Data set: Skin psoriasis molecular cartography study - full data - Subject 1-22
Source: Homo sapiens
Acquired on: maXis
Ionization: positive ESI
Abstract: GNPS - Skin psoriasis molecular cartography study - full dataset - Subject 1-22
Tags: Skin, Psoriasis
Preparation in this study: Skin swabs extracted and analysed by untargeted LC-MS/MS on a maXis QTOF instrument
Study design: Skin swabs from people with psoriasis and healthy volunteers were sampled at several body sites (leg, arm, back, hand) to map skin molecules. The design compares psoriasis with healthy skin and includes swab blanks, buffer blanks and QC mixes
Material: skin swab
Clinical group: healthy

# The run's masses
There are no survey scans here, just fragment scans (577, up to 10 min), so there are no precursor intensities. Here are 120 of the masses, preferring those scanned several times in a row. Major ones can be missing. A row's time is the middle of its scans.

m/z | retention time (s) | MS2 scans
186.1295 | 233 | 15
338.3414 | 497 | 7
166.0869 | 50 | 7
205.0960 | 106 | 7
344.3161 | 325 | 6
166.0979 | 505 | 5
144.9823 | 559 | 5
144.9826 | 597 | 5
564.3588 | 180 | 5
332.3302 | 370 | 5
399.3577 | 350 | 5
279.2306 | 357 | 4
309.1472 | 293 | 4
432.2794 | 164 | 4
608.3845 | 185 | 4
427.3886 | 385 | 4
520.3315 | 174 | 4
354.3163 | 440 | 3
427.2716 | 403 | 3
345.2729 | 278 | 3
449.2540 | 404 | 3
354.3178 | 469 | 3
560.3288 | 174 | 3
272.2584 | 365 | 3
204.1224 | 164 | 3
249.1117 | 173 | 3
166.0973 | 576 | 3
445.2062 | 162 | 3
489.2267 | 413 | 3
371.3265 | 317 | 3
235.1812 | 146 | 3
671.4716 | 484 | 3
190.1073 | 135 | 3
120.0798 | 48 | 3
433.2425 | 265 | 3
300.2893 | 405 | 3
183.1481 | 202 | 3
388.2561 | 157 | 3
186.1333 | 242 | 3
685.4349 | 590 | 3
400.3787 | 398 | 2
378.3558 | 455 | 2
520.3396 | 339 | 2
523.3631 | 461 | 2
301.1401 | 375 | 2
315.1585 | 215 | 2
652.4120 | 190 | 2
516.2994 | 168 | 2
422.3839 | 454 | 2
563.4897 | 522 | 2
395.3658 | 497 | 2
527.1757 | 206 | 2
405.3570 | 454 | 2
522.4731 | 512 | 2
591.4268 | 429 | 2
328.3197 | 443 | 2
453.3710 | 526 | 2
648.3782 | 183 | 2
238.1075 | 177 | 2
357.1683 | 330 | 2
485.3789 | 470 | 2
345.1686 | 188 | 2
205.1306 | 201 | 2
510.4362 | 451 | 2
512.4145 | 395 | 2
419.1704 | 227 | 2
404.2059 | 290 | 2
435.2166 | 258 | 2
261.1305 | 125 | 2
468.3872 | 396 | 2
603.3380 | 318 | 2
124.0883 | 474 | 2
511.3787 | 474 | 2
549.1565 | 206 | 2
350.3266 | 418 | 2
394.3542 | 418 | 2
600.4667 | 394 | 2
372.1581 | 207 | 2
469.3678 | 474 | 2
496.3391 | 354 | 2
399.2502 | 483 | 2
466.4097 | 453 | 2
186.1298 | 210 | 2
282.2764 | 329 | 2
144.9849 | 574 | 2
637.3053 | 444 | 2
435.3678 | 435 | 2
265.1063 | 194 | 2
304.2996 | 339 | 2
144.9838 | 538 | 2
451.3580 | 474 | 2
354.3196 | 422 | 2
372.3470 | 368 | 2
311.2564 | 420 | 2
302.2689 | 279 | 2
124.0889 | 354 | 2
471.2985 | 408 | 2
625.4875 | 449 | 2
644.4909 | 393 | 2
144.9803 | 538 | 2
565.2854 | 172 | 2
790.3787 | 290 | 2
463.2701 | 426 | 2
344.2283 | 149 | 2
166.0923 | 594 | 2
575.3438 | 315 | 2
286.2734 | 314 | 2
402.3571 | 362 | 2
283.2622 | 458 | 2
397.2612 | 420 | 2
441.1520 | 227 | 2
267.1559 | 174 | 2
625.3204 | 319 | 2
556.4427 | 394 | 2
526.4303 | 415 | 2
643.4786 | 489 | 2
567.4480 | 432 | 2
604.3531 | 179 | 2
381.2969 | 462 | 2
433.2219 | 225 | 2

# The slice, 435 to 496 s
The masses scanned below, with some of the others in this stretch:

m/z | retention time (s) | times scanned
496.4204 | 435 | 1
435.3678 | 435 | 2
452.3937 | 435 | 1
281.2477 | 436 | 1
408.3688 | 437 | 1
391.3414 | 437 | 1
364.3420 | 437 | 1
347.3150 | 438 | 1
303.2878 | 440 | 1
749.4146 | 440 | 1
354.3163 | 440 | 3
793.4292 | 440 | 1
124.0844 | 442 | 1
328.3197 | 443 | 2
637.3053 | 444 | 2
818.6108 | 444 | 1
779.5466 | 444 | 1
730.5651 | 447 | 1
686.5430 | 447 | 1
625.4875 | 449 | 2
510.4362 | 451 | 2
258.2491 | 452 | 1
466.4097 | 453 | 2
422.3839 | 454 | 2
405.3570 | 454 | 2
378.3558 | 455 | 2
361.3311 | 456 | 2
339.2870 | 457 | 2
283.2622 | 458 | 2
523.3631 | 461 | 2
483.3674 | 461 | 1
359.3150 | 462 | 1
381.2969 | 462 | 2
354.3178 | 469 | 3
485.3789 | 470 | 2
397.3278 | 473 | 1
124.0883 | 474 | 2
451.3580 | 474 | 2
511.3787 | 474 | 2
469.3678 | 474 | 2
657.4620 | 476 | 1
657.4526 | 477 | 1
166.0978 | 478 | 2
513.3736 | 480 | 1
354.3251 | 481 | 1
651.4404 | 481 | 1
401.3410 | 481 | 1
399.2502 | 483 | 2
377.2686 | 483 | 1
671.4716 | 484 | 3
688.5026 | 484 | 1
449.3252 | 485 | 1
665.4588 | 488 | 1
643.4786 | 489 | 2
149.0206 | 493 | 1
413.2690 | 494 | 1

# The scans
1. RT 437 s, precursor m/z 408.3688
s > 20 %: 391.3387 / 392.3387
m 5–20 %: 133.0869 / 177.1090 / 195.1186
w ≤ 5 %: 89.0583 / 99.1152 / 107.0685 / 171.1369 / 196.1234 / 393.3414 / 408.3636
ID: Tentative composition C22H50NO5+. A better scan would help confirm this.
Fragment ions: 408.3636: precursor | 392.3387: C21H46NO5+ loss of CH4 | 391.3387: C22H47O5+ loss of NH3 | 171.1369: C10H19O2+

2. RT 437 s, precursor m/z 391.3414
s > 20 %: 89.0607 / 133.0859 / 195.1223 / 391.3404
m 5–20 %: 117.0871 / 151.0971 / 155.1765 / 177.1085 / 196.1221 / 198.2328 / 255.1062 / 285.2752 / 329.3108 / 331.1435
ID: Ion C22H47O5+, likely [M+H]+ of C22H46O5; structure open. A better scan would help confirm this.
Candidates for C22H46O5 [M+H]+, with the chance of each: 2-[2-[2-(2-tetradecoxyethoxy)ethoxy]ethoxy]ethanol, CCCCCCCCCCCCCCOCCOCCOCCOCCO (47%) | not listed (53%)
Fragment ions: 391.3404: precursor | 195.1223: C8H19O5+ | 151.0971: C6H15O4+

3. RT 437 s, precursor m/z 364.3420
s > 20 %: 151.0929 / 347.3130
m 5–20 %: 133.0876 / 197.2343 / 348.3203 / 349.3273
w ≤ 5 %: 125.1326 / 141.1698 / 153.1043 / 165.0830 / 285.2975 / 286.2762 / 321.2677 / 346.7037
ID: Ion C20H46NO4+, likely [M+NH4]+ of C20H42O4; structure open. A better scan would help confirm this.
Candidates for C20H42O4 [M+NH4]+, with the chance of each: 2-[2-(2-tetradecoxyethoxy)ethoxy]ethanol, CCCCCCCCCCCCCCOCCOCCOCCO (36%) | CC(C)CCCCCCCCCCCOCCOCCOCCO (in silico) (3%) | not listed (61%)
Fragment ions: 347.3130: C20H43O4+ loss of NH3

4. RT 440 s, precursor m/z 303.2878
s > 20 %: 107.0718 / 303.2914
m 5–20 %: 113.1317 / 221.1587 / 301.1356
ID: Composition C18H39O3+; not identified further. A better scan would help confirm this. Much of the strong signal is not assigned to this ion.

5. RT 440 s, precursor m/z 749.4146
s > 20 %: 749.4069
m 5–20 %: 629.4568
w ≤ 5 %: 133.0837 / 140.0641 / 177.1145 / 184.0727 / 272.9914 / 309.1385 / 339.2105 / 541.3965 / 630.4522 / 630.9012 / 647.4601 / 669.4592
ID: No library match. No formula scored well. Neutral losses: SO3 to 669.4592.

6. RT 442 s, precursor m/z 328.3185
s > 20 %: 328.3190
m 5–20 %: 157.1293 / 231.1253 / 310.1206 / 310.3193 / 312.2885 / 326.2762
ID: Tentative composition C20H42NO2+. A better scan would help confirm this.

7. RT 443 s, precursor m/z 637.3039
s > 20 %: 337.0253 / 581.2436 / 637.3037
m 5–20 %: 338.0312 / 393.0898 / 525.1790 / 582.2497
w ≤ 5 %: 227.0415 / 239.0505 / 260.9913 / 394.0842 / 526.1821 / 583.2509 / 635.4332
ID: Tentative composition C33H51O8P2+.
Candidates for C33H50O8P2 [M+H]+, with the chance of each: CC(C)(C)c1ccc(OP2(=O)OCC3(CO2)COP(=O)(Oc2ccc(C(C)(C)C)cc2C(C)(C)C)OC3)c(C(C)(C)C)c1 (47%) | not listed (53%)
Fragment ions: 637.3037: precursor | 581.2436: C29H43O8P2+ loss of C4H8 | 525.1790: C25H35O8P2+ | 260.9913: C5H11O8P2+

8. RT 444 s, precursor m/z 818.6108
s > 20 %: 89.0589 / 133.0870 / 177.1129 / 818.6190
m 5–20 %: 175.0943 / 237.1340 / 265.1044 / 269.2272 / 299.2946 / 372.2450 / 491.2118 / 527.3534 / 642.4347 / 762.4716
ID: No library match. No formula scored well. Fragments with one fitting formula: 89.0589 C4H9O2+.

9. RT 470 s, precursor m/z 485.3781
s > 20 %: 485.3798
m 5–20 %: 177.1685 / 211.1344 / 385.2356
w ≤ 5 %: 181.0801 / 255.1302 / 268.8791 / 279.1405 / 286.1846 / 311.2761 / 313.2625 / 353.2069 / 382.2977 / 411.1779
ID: Tentative composition C26H54NaO6+. This ion alone may not settle the call.

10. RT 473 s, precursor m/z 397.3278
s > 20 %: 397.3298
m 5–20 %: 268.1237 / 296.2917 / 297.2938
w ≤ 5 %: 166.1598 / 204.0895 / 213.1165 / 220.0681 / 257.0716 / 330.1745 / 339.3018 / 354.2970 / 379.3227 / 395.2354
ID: Composition C22H46NaO4+; not identified further. This ion alone may not settle the call.

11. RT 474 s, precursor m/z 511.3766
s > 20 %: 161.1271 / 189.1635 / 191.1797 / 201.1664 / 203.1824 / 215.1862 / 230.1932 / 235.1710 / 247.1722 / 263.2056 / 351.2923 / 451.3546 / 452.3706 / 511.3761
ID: Composition C33H51O4+; not identified further. A better scan would help confirm this. Much of the strong signal is not assigned to this ion.

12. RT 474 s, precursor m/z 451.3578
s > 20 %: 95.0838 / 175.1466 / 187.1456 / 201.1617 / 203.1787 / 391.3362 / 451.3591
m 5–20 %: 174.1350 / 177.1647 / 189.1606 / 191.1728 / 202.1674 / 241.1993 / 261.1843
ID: Composition C31H47O2+; not identified further.

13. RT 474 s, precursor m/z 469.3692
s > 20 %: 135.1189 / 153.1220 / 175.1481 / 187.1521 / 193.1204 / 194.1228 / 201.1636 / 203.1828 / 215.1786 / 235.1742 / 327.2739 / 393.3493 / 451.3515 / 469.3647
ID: Tentative composition C31H49O3+. Much of the strong signal is not assigned to this ion.

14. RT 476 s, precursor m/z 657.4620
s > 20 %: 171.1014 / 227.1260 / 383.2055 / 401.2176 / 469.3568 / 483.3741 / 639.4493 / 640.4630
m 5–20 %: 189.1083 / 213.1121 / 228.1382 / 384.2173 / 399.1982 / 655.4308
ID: Tentative composition C36H65O10+.
Fragment ions: 639.4493: C36H63O9+ loss of H2O | 401.2176: C20H33O8+ | 399.1982: C20H31O8+ | 383.2055: C20H31O7+ | 227.1260: C12H19O4+ | 213.1121: C11H17O4+ | 171.1014: C9H15O3+

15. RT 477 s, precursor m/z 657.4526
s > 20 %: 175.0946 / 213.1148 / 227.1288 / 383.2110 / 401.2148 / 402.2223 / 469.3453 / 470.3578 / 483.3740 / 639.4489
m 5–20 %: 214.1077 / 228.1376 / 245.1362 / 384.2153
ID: Tentative composition C36H65O10+. A better scan would help confirm this. Much of the strong signal is not assigned to this ion.

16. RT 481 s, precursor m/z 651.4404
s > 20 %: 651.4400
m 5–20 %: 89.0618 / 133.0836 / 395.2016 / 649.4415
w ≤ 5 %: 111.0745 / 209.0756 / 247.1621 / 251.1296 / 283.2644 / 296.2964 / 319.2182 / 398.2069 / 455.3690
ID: Tentative composition C35H64NaO9+. This ion alone may not settle the call.

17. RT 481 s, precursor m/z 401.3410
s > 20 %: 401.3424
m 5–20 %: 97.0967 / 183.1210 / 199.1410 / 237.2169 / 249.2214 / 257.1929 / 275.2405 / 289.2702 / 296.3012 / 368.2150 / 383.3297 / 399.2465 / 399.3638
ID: Tentative composition C27H45O2+.

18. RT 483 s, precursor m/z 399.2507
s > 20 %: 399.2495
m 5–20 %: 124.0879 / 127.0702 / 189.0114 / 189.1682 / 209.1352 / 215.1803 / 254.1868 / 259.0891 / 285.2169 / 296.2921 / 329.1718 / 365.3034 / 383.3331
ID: Tentative composition C23H36NaO4+.

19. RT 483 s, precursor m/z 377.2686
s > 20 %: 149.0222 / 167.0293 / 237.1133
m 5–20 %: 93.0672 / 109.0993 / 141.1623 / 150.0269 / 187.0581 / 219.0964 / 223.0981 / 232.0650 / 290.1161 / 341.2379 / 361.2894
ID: Composition C23H37O4+; not identified further. A better scan would help confirm this.
Fragment ions: 237.1133: C13H17O4+ | 149.0222: C8H5O3+

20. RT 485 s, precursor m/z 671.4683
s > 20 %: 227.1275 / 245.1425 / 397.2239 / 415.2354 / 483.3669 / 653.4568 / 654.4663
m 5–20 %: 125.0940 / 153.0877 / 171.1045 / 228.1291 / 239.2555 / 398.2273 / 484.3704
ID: Tentative composition C37H67O10+.
Fragment ions: 654.4663: C37H66O9+• | 653.4568: C37H65O9+ loss of H2O | 483.3669: C28H51O6+ | 415.2354: C21H35O8+ | 397.2239: C21H33O7+ | 227.1275: C12H19O4+

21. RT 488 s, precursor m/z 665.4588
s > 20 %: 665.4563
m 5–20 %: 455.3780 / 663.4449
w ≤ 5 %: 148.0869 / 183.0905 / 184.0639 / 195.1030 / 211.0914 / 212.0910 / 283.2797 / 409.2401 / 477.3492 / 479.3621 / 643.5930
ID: Composition C36H66NaO9+; not identified further. This ion alone may not settle the call.

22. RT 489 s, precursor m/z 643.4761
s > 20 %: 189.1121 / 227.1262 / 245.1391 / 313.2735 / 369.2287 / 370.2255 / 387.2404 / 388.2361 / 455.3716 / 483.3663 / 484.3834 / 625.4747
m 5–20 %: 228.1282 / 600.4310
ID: Tentative composition C36H67O9+.
Fragment ions: 483.3663: C28H51O6+ | 455.3716: C27H51O5+ | 387.2404: C20H35O7+ | 369.2287: C20H33O6+ | 313.2735: C19H37O3+ | 245.1391: C12H21O5+ | 227.1262: C12H19O4+ | 189.1121: C9H17O4+

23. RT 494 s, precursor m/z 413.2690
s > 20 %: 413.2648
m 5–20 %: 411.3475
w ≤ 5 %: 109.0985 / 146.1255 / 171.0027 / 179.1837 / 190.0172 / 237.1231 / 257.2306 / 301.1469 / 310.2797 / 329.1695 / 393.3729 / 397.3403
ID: Composition C24H38NaO4+; not identified further. A better scan would help confirm this.

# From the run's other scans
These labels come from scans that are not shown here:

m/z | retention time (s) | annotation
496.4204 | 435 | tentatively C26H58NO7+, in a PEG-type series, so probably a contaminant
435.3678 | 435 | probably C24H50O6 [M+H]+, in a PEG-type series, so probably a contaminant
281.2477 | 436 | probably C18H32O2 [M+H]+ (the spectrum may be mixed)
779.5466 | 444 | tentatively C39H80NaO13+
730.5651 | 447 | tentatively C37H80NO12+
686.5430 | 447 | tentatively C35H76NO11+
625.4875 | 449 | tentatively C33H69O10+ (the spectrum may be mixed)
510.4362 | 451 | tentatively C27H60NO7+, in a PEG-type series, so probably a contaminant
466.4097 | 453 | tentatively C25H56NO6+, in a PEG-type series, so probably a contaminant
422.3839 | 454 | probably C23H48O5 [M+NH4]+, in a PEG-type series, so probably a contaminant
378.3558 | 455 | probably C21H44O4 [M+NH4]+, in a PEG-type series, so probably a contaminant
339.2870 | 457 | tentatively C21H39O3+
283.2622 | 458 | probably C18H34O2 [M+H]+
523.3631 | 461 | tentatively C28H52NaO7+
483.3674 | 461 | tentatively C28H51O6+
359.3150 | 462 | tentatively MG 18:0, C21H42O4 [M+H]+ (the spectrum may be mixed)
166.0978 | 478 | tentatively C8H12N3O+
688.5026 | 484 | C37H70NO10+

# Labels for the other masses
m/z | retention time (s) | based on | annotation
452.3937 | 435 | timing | probably [M+NH4]+ of the molecule that gives 435.3678 (C24H50O6), in a PEG-type series, so probably a contaminant
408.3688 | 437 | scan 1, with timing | probably [M+NH4]+ of the molecule that gives 391.3414 (C22H46O5), in a PEG-type series, so probably a contaminant
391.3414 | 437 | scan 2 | probably C22H46O5 [M+H]+, in a PEG-type series, so probably a contaminant
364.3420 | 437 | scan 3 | probably C20H42O4 [M+NH4]+, in a PEG-type series, so probably a contaminant
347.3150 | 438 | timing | probably [M+H]+ of the molecule that gives 364.3420 (C20H42O4), in a PEG-type series, so probably a contaminant
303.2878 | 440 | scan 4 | probably C18H39O3+ (the spectrum may be mixed), in a PEG-type series, so probably a contaminant
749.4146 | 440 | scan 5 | unlabelled
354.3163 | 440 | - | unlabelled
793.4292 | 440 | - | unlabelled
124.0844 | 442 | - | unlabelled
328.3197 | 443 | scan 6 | tentatively C20H42NO2+
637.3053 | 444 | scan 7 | tentatively C33H51O8P2+
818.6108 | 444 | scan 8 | unlabelled
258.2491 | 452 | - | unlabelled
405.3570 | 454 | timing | probably [M+H]+ of the molecule that gives 422.3839 (C23H48O5), in a PEG-type series, so probably a contaminant
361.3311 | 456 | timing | probably [M+H]+ of the molecule that gives 378.3558 (C21H44O4), in a PEG-type series, so probably a contaminant
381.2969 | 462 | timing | probably [M+Na]+ of the molecule that gives 359.3150 (tentatively MG 18:0)
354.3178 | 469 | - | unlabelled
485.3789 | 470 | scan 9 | tentatively C26H54NaO6+
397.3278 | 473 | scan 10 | probably C22H46NaO4+
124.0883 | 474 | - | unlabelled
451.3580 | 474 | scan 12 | probably C31H47O2+
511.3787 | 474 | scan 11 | probably C33H51O4+ (the spectrum may be mixed)
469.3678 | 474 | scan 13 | tentatively C31H49O3+ (the spectrum may be mixed)
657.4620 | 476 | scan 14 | tentatively C36H65O10+
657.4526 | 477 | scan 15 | tentatively C36H65O10+ (the spectrum may be mixed)
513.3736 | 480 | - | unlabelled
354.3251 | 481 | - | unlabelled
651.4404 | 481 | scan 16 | tentatively C35H64NaO9+
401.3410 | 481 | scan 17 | tentatively C27H45O2+
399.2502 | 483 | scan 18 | tentatively C23H36NaO4+
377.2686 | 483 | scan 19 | probably C23H37O4+
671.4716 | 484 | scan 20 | tentatively C37H67O10+
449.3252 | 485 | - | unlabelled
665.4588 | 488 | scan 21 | probably C36H66NaO9+
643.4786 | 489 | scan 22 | tentatively C36H67O9+
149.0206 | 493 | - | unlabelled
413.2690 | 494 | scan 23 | probably C24H38NaO4+

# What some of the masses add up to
- At 435 s, 2 masses probably come from one molecule, C24H50O6, in a PEG-type series, so probably a contaminant: 435.3678 [M+H]+ and 452.3937 [M+NH4]+.
- At 437 s, 2 masses probably come from one molecule, C22H46O5, in a PEG-type series, so probably a contaminant: 391.3414 [M+H]+ and 408.3688 [M+NH4]+.
- At 437 s, 2 masses probably come from one molecule, C20H42O4, in a PEG-type series, so probably a contaminant: 364.3420 [M+NH4]+ and 347.3150 [M+H]+.
- At 454 s, 2 masses probably come from one molecule, C23H48O5, in a PEG-type series, so probably a contaminant: 422.3839 [M+NH4]+ and 405.3570 [M+H]+.
- At 455 s, 2 masses probably come from one molecule, C21H44O4, in a PEG-type series, so probably a contaminant: 378.3558 [M+NH4]+ and 361.3311 [M+H]+.
- At 462 s, 2 masses probably come from one molecule, tentatively MG 18:0 (C21H42O4): 359.3150 [M+H]+ and 381.2969 [M+Na]+.